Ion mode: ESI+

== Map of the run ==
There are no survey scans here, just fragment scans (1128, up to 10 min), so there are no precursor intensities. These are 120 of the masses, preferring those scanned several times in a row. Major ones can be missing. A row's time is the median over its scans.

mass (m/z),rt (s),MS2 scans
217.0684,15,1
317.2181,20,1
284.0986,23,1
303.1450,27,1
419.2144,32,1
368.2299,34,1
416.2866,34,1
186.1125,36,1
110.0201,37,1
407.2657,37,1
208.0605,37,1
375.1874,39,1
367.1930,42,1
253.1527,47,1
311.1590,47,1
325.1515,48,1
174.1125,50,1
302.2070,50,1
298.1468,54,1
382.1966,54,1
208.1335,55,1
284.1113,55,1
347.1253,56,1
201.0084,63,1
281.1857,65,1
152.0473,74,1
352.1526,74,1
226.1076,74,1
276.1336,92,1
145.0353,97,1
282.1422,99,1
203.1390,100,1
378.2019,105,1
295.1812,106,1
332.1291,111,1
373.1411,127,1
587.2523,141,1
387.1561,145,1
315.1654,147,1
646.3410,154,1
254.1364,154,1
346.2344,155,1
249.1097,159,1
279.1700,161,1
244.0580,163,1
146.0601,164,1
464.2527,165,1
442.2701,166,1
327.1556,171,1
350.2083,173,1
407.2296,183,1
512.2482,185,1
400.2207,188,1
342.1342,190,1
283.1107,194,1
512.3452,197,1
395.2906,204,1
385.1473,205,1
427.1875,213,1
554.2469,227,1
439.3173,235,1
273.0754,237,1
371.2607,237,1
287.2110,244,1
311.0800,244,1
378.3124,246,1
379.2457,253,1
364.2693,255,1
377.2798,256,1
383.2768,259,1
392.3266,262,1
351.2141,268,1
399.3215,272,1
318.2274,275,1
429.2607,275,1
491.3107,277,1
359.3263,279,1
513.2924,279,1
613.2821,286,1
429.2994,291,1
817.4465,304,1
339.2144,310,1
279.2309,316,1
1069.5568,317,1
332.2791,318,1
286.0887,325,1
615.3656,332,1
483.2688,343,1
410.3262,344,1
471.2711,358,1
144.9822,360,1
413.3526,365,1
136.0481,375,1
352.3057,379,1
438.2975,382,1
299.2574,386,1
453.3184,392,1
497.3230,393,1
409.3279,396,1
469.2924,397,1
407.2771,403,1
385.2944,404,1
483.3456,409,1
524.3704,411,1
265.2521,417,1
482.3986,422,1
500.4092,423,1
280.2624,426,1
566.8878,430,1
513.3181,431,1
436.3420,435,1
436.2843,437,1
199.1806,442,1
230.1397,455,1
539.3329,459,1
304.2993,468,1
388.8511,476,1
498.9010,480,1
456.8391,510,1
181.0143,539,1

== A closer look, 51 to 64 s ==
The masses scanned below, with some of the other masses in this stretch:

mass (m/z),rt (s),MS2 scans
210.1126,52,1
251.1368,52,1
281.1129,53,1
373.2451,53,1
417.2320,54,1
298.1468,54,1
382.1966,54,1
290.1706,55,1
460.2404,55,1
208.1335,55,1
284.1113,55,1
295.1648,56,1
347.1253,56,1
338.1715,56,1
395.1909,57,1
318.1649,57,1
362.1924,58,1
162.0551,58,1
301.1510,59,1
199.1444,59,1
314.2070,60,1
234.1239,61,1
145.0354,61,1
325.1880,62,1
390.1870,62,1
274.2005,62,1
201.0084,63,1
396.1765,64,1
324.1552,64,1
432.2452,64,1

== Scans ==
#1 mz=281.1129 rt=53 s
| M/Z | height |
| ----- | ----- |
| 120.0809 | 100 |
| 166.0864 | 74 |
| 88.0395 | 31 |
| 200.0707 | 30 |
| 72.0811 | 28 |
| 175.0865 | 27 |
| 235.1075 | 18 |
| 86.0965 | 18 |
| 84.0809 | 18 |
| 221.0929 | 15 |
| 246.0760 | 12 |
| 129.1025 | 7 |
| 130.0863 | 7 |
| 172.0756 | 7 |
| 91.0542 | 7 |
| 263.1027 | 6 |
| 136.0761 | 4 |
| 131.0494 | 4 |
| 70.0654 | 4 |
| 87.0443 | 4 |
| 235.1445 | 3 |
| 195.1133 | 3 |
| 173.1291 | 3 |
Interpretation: Formula C13H16N2O5, ion [M+H]+. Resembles Asp-Phe (O=C(O)C(Cc1ccccc1)N=C(O)C(N)CC(=O)O) but not peak for peak; possibly an isomer.
Annotated peaks:
- 88.0395: C3H6NO2+
- 91.0542: C7H7+
- 120.0809: C8H10N+
- 131.0494: C9H7O+
- 166.0864: C9H12NO2+
- 172.0756: C11H10NO+
- 175.0865: C10H11N2O+
- 200.0707: C12H10NO2+
- 221.0929: C11H13N2O3+ (loss of C2H4O2)
- 235.1075: C12H15N2O3+ (loss of CH2O2)
- 246.0760: C13H12NO4+ (loss of H2O + NH3)
- 263.1027: C13H15N2O4+ (loss of H2O)

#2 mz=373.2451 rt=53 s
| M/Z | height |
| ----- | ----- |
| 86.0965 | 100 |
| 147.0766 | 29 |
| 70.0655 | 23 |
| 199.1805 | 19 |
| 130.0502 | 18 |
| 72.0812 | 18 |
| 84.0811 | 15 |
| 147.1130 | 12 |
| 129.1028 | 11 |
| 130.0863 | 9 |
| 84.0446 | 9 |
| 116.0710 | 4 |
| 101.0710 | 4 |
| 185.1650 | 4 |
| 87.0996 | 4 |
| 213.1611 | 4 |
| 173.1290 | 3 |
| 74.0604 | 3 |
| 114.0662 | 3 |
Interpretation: Tentatively Ile-Ile-Gln, CCC(C)C(N)C(=O)NC(C(=O)NC(CCC(N)=O)C(=O)O)C(C)CC or a related isomer (C17H32N4O5, [M+H]+).
Annotated peaks:
- 70.0655: C4H8N+
- 72.0812: C4H10N+
- 84.0446: C4H6NO+
- 84.0811: C5H10N+
- 86.0965: C5H12N+
- 101.0710: C4H9N2O+
- 116.0710: C5H10NO2+
- 129.1028: C6H13N2O+
- 130.0502: C5H8NO3+
- 130.0863: C6H12NO2+
- 147.0766: C5H11N2O3+
- 147.1130: C6H15N2O2+
- 199.1805: C11H23N2O+
Candidates for C17H32N4O5 [M+H]+, with the chance of each:
- Ile-Ile-Gln, CCC(C)C(N)C(=O)NC(C(=O)NC(CCC(N)=O)C(=O)O)C(C)CC (0.12)
- Ile-Leu-Gln, CCC(C)C(N)C(=O)NC(CC(C)C)C(=O)NC(CCC(N)=O)C(=O)O (0.04)
- Leu-Leu-Gln, CC(C)CC(N)C(=O)NC(CC(C)C)C(=O)NC(CCC(N)=O)C(=O)O (0.03)
- not listed (0.81)

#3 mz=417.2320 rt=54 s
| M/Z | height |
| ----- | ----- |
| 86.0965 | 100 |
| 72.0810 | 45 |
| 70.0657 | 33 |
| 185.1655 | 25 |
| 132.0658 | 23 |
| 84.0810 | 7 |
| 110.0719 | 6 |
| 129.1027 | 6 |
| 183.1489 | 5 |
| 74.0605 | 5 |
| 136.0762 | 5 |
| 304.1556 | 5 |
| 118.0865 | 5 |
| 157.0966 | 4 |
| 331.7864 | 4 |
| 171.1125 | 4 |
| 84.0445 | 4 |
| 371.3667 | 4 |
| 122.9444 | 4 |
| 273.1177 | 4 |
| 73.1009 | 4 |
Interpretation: Tentative composition C18H33N4O7+.
Annotated peaks:
- 70.0657: C4H8N+
- 72.0810: C4H10N+
- 74.0605: C3H8NO+
- 84.0445: C4H6NO+
- 84.0810: C5H10N+
- 86.0965: C5H12N+
- 110.0719: C5H8N3+
- 118.0865: C5H12NO2+
- 129.1027: C6H13N2O+
- 132.0658: C5H10NO3+
- 136.0762: C8H10NO+
- 157.0966: C7H13N2O2+
- 171.1125: C8H15N2O2+
- 183.1489: C10H19N2O+
- 185.1655: C10H21N2O+
- 304.1556: C17H22NO4+

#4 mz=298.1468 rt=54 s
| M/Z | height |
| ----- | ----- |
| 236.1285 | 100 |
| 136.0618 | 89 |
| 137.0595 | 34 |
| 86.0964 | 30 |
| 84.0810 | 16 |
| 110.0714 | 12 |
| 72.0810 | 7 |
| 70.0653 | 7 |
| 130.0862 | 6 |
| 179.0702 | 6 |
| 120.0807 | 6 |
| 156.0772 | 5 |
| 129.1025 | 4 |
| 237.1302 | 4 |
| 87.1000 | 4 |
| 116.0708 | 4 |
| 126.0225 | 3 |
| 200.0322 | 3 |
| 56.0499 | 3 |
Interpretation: Low-mass fragments fit 130.0862 C6H12NO2+, 120.0807 C8H10N+, 110.0714 C5H8N3+, 86.0964 C5H12N+, 84.0810 C5H10N+, 72.0810 C4H10N+, 70.0653 C4H8N+.

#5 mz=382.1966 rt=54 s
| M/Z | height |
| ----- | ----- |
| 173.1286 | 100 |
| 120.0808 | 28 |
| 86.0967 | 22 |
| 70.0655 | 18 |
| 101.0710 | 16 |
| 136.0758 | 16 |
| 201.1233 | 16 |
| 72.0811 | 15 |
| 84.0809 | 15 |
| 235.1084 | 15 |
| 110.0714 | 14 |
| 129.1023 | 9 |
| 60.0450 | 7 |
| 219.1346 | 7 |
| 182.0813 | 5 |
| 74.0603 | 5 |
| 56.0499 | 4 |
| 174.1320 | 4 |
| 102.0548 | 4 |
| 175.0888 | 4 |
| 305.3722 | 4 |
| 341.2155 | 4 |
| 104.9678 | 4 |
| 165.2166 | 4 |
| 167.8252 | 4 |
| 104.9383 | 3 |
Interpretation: Likely formula C18H27N3O6 ([M+H]+, ion C18H28N3O6+).
Annotated peaks:
- 56.0499: C3H6N+
- 60.0450: C2H6NO+
- 70.0655: C4H8N+
- 72.0811: C4H10N+
- 74.0603: C3H8NO+
- 84.0809: C5H10N+
- 86.0967: C5H12N+
- 101.0710: C4H9N2O+
- 102.0548: C4H8NO2+
- 110.0714: C5H8N3+
- 120.0808: C8H10N+
- 129.1023: C6H13N2O+
- 136.0758: C8H10NO+
- 173.1286: C8H17N2O2+
- 182.0813: C9H12NO3+
- 201.1233: C9H17N2O3+
- 219.1346: C9H19N2O4+
- 235.1084: C12H15N2O3+

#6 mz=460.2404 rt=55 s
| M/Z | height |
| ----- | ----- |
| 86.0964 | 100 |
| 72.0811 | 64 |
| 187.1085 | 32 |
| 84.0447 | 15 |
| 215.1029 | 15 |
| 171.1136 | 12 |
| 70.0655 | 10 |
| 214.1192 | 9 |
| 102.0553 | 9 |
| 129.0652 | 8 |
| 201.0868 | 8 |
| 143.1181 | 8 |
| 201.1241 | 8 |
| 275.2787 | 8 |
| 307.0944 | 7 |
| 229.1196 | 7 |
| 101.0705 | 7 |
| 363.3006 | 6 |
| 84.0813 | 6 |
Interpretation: Likely formula C19H33N5O8 ([M+H]+, ion C19H34N5O8+).
Annotated peaks:
- 70.0655: C4H8N+
- 72.0811: C4H10N+
- 84.0447: C4H6NO+
- 84.0813: C5H10N+
- 86.0964: C5H12N+
- 101.0705: C4H9N2O+
- 102.0553: C4H8NO2+
- 129.0652: C5H9N2O2+
- 143.1181: C7H15N2O+
- 171.1136: C8H15N2O2+
- 187.1085: C8H15N2O3+
- 201.0868: C8H13N2O4+
- 201.1241: C9H17N2O3+
- 214.1192: C9H16N3O3+
- 215.1029: C9H15N2O4+

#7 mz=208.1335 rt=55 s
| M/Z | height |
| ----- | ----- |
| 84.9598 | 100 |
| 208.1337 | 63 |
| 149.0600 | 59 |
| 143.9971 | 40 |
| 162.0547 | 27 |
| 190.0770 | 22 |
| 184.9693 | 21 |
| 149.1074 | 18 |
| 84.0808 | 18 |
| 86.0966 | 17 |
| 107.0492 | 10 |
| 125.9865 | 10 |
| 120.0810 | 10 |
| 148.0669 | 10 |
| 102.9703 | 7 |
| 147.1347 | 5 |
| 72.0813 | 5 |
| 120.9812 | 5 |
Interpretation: Tentative composition C12H18NO2+. Much of the strong signal is not assigned to this ion.

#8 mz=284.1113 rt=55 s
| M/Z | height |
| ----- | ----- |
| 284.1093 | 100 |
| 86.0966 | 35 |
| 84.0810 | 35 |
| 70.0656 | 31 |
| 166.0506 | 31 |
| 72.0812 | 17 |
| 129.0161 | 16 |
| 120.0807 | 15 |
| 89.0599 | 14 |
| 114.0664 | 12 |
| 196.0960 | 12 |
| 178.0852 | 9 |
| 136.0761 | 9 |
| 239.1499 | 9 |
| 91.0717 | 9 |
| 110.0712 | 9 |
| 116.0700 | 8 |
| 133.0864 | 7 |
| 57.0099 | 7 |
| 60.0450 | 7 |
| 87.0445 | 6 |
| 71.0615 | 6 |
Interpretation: Tentative composition C11H19NNaO6+. This ion alone may not settle the call.
Annotated peaks:
- 60.0450: C2H6NO+
- 70.0656: C4H8N+
- 72.0812: C4H10N+
- 84.0810: C5H10N+
- 86.0966: C5H12N+
- 87.0445: C4H7O2+
- 89.0599: C4H9O2+
- 116.0700: C5H10NO2+
- 120.0807: C8H10N+
- 129.0161: C3H6NaO4+
- 133.0864: C6H13O3+
- 136.0761: C8H10NO+
- 166.0506: C8H8NO3+
- 196.0960: C10H14NO3+
- 284.1093: precursor

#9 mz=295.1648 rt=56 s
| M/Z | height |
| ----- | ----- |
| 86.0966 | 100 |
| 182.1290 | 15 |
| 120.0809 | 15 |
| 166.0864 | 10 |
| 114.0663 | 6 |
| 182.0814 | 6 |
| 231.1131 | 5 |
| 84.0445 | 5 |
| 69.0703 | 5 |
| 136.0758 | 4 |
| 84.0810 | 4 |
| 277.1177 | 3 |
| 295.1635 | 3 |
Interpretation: Tentatively H-Leu-Tyr-OH, CC(C)CC(N)C(=O)NC(Cc1ccc(O)cc1)C(=O)O or a related isomer (C15H22N2O4, [M+H]+). Likely class: Carboxylic acids and derivatives.
Annotated peaks:
- 69.0703: C5H9+
- 84.0445: C4H6NO+
- 86.0966: C5H12N+
- 120.0809: C8H10N+
- 136.0758: C8H10NO+
- 166.0864: C9H12NO2+
- 182.0814: C9H12NO3+
- 231.1131: C13H15N2O2+
- 295.1635: precursor

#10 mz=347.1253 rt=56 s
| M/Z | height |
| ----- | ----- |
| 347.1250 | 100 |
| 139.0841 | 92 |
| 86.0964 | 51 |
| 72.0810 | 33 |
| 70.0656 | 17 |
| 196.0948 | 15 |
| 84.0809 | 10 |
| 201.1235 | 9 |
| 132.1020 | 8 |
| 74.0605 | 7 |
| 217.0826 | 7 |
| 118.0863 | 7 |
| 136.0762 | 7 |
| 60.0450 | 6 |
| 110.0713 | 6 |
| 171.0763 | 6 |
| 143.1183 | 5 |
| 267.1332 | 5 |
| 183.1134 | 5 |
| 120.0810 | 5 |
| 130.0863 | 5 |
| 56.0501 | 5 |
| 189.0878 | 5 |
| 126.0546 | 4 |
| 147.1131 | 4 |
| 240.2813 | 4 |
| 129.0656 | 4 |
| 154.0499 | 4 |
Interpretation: Low-mass fragments fit 171.0763 C7H11N2O3+, 143.1183 C7H15N2O+, 136.0762 C8H10NO+, 132.1020 C6H14NO2+, 130.0863 C6H12NO2+, 120.0810 C8H10N+, 118.0863 C5H12NO2+, 110.0713 C5H8N3+, 86.0964 C5H12N+, 84.0809 C5H10N+, 74.0605 C3H8NO+, 72.0810 C4H10N+, 70.0656 C4H8N+, 60.0450 C2H6NO+.

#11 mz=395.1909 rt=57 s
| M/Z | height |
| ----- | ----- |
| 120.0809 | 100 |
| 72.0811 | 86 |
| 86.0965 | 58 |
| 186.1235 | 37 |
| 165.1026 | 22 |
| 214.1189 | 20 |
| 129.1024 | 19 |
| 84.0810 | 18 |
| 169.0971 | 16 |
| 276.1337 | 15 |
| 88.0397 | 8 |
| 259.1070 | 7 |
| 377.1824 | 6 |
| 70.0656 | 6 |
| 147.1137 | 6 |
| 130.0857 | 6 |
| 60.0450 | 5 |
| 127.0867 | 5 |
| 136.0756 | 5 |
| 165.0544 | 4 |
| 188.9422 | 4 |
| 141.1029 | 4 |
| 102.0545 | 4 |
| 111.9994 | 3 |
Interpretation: Likely formula C18H26N4O6 ([M+H]+, ion C18H27N4O6+). This scan alone may not settle the call.
Annotated peaks:
- 60.0450: C2H6NO+
- 70.0656: C4H8N+
- 72.0811: C4H10N+
- 84.0810: C5H10N+
- 86.0965: C5H12N+
- 88.0397: C3H6NO2+
- 120.0809: C8H10N+
- 127.0867: C6H11N2O+
- 129.1024: C6H13N2O+
- 130.0857: C6H12NO2+
- 136.0756: C8H10NO+
- 147.1137: C6H15N2O2+
- 165.0544: C9H9O3+
- 165.1026: C9H13N2O+
- 169.0971: C8H13N2O2+
- 186.1235: C8H16N3O2+
- 214.1189: C9H16N3O3+
- 259.1070: C14H15N2O3+
- 276.1337: C14H18N3O3+
- 377.1824: C18H25N4O5+ (loss of H2O)
Candidates for C18H26N4O6 [M+H]+, with the chance of each:
- Val-Asn-Tyr, CC(C)C(N)C(=O)NC(CC(N)=O)C(=O)NC(Cc1ccc(O)cc1)C(=O)O (0.23)
- not listed (0.77)

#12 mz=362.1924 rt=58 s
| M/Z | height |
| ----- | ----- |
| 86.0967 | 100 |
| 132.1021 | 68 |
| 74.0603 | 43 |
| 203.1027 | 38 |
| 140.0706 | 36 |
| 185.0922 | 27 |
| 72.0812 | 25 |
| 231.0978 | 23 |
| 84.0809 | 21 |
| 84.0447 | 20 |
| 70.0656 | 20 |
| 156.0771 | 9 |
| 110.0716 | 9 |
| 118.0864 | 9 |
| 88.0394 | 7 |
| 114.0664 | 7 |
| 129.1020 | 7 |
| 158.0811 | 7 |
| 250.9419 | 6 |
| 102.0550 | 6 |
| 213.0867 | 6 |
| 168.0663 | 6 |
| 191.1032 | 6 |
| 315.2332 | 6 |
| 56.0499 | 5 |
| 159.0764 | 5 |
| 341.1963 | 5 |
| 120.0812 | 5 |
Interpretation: Tentatively Thr-Glu-Ile, CCC(C)C(NC(=O)C(CCC(=O)O)NC(=O)C(N)C(C)O)C(=O)O or a related isomer (C15H27N3O7, [M+H]+).
Annotated peaks:
- 56.0499: C3H6N+
- 70.0656: C4H8N+
- 72.0812: C4H10N+
- 74.0603: C3H8NO+
- 84.0447: C4H6NO+
- 84.0809: C5H10N+
- 86.0967: C5H12N+
- 88.0394: C3H6NO2+
- 102.0550: C4H8NO2+
- 110.0716: C5H8N3+
- 114.0664: C4H8N3O+
- 118.0864: C5H12NO2+
- 120.0812: C8H10N+
- 129.1020: C6H13N2O+
- 132.1021: C6H14NO2+
- 140.0706: C7H10NO2+
- 156.0771: C6H10N3O2+
- 158.0811: C7H12NO3+
- 159.0764: C6H11N2O3+
- 168.0663: C8H10NO3+
- 185.0922: C8H13N2O3+
- 191.1032: C7H15N2O4+
- 203.1027: C8H15N2O4+
- 213.0867: C9H13N2O4+
- 231.0978: C9H15N2O5+

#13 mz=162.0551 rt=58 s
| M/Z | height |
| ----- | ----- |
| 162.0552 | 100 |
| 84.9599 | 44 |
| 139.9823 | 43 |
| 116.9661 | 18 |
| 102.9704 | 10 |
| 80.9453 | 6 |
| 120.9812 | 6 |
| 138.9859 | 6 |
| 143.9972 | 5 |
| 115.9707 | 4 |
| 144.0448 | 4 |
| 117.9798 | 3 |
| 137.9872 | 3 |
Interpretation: Likely magnesium adduct ion: MgC3H12N3OS+.

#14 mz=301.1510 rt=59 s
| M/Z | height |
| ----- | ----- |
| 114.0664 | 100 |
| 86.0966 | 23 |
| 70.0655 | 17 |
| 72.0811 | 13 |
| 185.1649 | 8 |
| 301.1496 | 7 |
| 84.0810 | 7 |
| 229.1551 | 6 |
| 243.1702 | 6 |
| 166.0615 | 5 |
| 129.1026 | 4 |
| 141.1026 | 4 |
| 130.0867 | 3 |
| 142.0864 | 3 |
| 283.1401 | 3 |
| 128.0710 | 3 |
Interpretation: Likely formula C12H20N4O5 ([M+H]+, ion C12H21N4O5+).
Annotated peaks:
- 70.0655: C4H8N+
- 72.0811: C4H10N+
- 84.0810: C5H10N+
- 86.0966: C5H12N+
- 114.0664: C4H8N3O+
- 129.1026: C6H13N2O+
- 141.1026: C7H13N2O+
- 166.0615: C7H8N3O2+
- 185.1649: C10H21N2O+
- 229.1551: C11H21N2O3+ (loss of CN2O2)
- 301.1496: precursor

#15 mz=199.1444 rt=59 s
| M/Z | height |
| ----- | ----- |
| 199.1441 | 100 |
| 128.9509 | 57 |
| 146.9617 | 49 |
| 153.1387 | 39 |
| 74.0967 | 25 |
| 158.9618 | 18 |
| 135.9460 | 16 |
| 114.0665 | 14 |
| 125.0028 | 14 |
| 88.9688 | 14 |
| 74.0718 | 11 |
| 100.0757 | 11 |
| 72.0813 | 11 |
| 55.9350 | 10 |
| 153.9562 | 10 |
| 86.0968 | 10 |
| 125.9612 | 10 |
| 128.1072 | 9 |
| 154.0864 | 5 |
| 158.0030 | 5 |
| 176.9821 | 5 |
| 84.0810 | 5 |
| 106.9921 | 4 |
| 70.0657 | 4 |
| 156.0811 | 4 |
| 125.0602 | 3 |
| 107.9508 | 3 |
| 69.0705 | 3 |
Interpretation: Tentative composition C10H19N2O2+. The call may need more than this one scan.

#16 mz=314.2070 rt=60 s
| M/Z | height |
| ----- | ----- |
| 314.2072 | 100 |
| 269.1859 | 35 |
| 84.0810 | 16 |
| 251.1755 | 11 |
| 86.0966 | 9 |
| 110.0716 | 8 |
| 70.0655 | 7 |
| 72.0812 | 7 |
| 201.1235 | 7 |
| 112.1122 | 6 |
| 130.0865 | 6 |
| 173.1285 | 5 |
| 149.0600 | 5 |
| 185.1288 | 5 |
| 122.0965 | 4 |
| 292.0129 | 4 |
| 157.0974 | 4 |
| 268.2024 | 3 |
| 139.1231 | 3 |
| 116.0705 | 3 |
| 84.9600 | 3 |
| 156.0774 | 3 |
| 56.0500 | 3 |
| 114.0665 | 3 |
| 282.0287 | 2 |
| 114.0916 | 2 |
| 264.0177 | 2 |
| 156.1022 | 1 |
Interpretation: Likely formula C15H27N3O4 ([M+H]+, ion C15H28N3O4+). This scan alone may not settle the call.
Annotated peaks:
- 56.0500: C3H6N+
- 70.0655: C4H8N+
- 72.0812: C4H10N+
- 84.0810: C5H10N+
- 86.0966: C5H12N+
- 110.0716: C5H8N3+
- 112.1122: C7H14N+
- 114.0665: C4H8N3O+
- 114.0916: C6H12NO+
- 116.0705: C5H10NO2+
- 122.0965: C8H12N+
- 130.0865: C6H12NO2+
- 139.1231: C8H15N2+
- 149.0600: C9H9O2+
- 156.0774: C6H10N3O2+
- 156.1022: C8H14NO2+
- 157.0974: C7H13N2O2+
- 173.1285: C8H17N2O2+
- 185.1288: C9H17N2O2+
- 201.1235: C9H17N2O3+
- 251.1755: C14H23N2O2+ (loss of CH5NO2)
- 268.2024: C14H26N3O2+ (loss of CH2O2)
- 269.1859: C14H25N2O3+ (loss of CH3NO)
- 314.2072: precursor

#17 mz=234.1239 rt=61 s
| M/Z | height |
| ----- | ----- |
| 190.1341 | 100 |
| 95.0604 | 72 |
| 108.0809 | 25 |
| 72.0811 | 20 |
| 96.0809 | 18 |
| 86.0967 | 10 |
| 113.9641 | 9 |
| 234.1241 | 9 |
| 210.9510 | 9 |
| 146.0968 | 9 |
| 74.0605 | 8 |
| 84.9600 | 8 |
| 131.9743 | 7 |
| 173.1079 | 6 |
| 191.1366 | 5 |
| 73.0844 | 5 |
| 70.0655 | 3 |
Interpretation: Tentative composition C12H16N3O2+.
Annotated peaks:
- 72.0811: C4H10N+
- 74.0605: C3H8NO+
- 86.0967: C5H12N+
- 95.0604: C5H7N2+
- 96.0809: C6H10N+
- 108.0809: C7H10N+
- 146.0968: C10H12N+ (loss of C2H4N2O2)
- 173.1079: C11H13N2+ (loss of CH3NO2)
- 190.1341: C11H16N3+ (loss of CO2)
- 234.1241: precursor
Candidates for C12H15N3O2 [M+H]+, with the chance of each:
- Cc1ccc(C)n1C(Cc1cnc[nH]1)C(=O)O (0.41)
- Cc1cc(C(=O)O)c(C)n1CCc1cnc[nH]1 (0.09)
- not listed (0.50)

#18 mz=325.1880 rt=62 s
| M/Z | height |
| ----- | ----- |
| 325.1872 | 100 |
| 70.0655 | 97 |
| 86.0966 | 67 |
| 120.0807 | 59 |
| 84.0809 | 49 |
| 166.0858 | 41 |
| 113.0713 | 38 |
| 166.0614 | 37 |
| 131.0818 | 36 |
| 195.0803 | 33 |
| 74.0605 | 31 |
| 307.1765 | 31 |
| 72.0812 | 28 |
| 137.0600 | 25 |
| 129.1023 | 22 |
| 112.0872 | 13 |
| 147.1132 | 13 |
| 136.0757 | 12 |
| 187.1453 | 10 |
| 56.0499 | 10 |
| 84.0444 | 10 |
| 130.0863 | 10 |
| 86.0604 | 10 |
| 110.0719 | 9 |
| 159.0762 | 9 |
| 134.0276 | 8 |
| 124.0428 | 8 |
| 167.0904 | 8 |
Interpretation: Tentative composition C15H25N4O4+. This ion alone may not settle the call.
Annotated peaks:
- 56.0499: C3H6N+
- 70.0655: C4H8N+
- 72.0812: C4H10N+
- 74.0605: C3H8NO+
- 84.0444: C4H6NO+
- 84.0809: C5H10N+
- 86.0604: C4H8NO+
- 86.0966: C5H12N+
- 110.0719: C5H8N3+
- 112.0872: C5H10N3+
- 113.0713: C5H9N2O+
- 120.0807: C8H10N+
- 129.1023: C6H13N2O+
- 130.0863: C6H12NO2+
- 131.0818: C5H11N2O2+
- 136.0757: C8H10NO+
- 137.0600: C8H9O2+
- 147.1132: C6H15N2O2+
- 159.0762: C6H11N2O3+
- 166.0614: C7H8N3O2+
- 166.0858: C9H12NO2+
- 307.1765: C15H23N4O3+ (loss of H2O)
- 325.1872: precursor

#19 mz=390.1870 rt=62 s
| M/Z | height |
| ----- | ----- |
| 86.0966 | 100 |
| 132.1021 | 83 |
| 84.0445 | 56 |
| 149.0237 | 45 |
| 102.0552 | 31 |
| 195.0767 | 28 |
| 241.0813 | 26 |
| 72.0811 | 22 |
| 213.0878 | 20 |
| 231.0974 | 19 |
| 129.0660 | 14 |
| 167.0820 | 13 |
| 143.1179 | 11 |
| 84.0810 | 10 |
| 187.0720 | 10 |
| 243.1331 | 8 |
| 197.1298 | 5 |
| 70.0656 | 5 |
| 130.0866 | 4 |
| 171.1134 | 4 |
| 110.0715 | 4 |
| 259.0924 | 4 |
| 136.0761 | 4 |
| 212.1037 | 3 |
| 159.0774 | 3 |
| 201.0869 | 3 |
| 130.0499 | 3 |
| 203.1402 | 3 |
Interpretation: Tentatively Glu-Glu-Leu, CC(C)CC(NC(=O)C(CCC(=O)O)NC(=O)C(N)CCC(=O)O)C(=O)O or a related isomer (C16H27N3O8, [M+H]+).
Annotated peaks:
- 70.0656: C4H8N+
- 72.0811: C4H10N+
- 84.0445: C4H6NO+
- 84.0810: C5H10N+
- 86.0966: C5H12N+
- 102.0552: C4H8NO2+
- 129.0660: C5H9N2O2+
- 130.0866: C6H12NO2+
- 132.1021: C6H14NO2+
- 143.1179: C7H15N2O+
- 149.0237: C8H5O3+
- 167.0820: C8H11N2O2+
- 187.0720: C7H11N2O4+
- 195.0767: C9H11N2O3+
- 213.0878: C9H13N2O4+
- 231.0974: C9H15N2O5+
- 241.0813: C10H13N2O5+
- 243.1331: C11H19N2O4+
Candidates for C16H27N3O8 [M+H]+, with the chance of each:
- Glu-Glu-Leu, CC(C)CC(NC(=O)C(CCC(=O)O)NC(=O)C(N)CCC(=O)O)C(=O)O (0.34)
- Glu-Glu-Ile, CCC(C)C(NC(=O)C(CCC(=O)O)NC(=O)C(N)CCC(=O)O)C(=O)O (0.10)
- not listed (0.56)

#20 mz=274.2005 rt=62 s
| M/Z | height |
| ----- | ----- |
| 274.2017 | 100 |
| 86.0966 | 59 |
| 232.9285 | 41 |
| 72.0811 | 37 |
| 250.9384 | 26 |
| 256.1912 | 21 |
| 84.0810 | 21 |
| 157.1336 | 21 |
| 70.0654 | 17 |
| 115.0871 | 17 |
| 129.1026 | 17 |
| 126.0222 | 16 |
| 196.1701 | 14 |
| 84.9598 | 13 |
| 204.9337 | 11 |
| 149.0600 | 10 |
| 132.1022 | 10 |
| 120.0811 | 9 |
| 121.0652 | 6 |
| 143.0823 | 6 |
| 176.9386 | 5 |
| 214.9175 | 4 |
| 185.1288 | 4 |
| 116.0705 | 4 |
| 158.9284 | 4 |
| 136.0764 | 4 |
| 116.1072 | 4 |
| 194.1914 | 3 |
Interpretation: Tentative composition C14H28NO4+. This scan alone may not settle the call.
Annotated peaks:
- 70.0654: C4H8N+
- 72.0811: C4H10N+
- 84.0810: C5H10N+
- 86.0966: C5H12N+
- 116.0705: C5H10NO2+
- 116.1072: C6H14NO+
- 120.0811: C8H10N+
- 121.0652: C8H9O+
- 132.1022: C6H14NO2+
- 136.0764: C8H10NO+
- 149.0600: C9H9O2+
- 194.1914: C13H24N+ (loss of CH4O4)
- 196.1701: C12H22NO+ (loss of C2H6O3)
- 256.1912: C14H26NO3+ (loss of H2O)
- 274.2017: precursor

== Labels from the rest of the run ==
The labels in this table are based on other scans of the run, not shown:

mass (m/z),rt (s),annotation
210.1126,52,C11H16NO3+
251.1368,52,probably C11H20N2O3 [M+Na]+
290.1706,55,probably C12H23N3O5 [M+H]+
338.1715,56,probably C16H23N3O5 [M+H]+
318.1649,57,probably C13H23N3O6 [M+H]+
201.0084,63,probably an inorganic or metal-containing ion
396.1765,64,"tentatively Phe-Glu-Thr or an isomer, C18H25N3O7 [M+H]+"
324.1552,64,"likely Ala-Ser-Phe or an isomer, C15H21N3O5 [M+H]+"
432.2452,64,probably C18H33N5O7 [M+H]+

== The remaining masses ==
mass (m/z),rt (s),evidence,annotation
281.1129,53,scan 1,"tentatively Asp-Phe or an isomer, C13H16N2O5 [M+H]+"
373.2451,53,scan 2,"tentatively Ile-Ile-Gln or an isomer, C17H32N4O5 [M+H]+"
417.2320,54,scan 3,tentatively C18H33N4O7+
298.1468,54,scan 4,not assigned
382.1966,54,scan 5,probably C18H27N3O6 [M+H]+
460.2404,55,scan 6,probably C19H33N5O8 [M+H]+
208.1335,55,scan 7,tentatively C12H18NO2+ (the spectrum may be mixed)
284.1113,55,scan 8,tentatively C11H19NNaO6+
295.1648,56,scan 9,"tentatively H-Leu-Tyr-OH or an isomer, C15H22N2O4 [M+H]+"
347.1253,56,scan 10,not assigned
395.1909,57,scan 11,probably C18H26N4O6 [M+H]+
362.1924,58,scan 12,"tentatively Thr-Glu-Ile or an isomer, C15H27N3O7 [M+H]+"
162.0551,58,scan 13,probably a magnesium adduct ion
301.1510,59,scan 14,probably C12H20N4O5 [M+H]+
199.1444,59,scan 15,tentatively C10H19N2O2+
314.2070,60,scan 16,probably C15H27N3O4 [M+H]+
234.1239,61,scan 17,tentatively C12H16N3O2+
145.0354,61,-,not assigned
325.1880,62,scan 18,tentatively C15H25N4O4+
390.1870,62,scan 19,"tentatively Glu-Glu-Leu or an isomer, C16H27N3O8 [M+H]+"
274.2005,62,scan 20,tentatively C14H28NO4+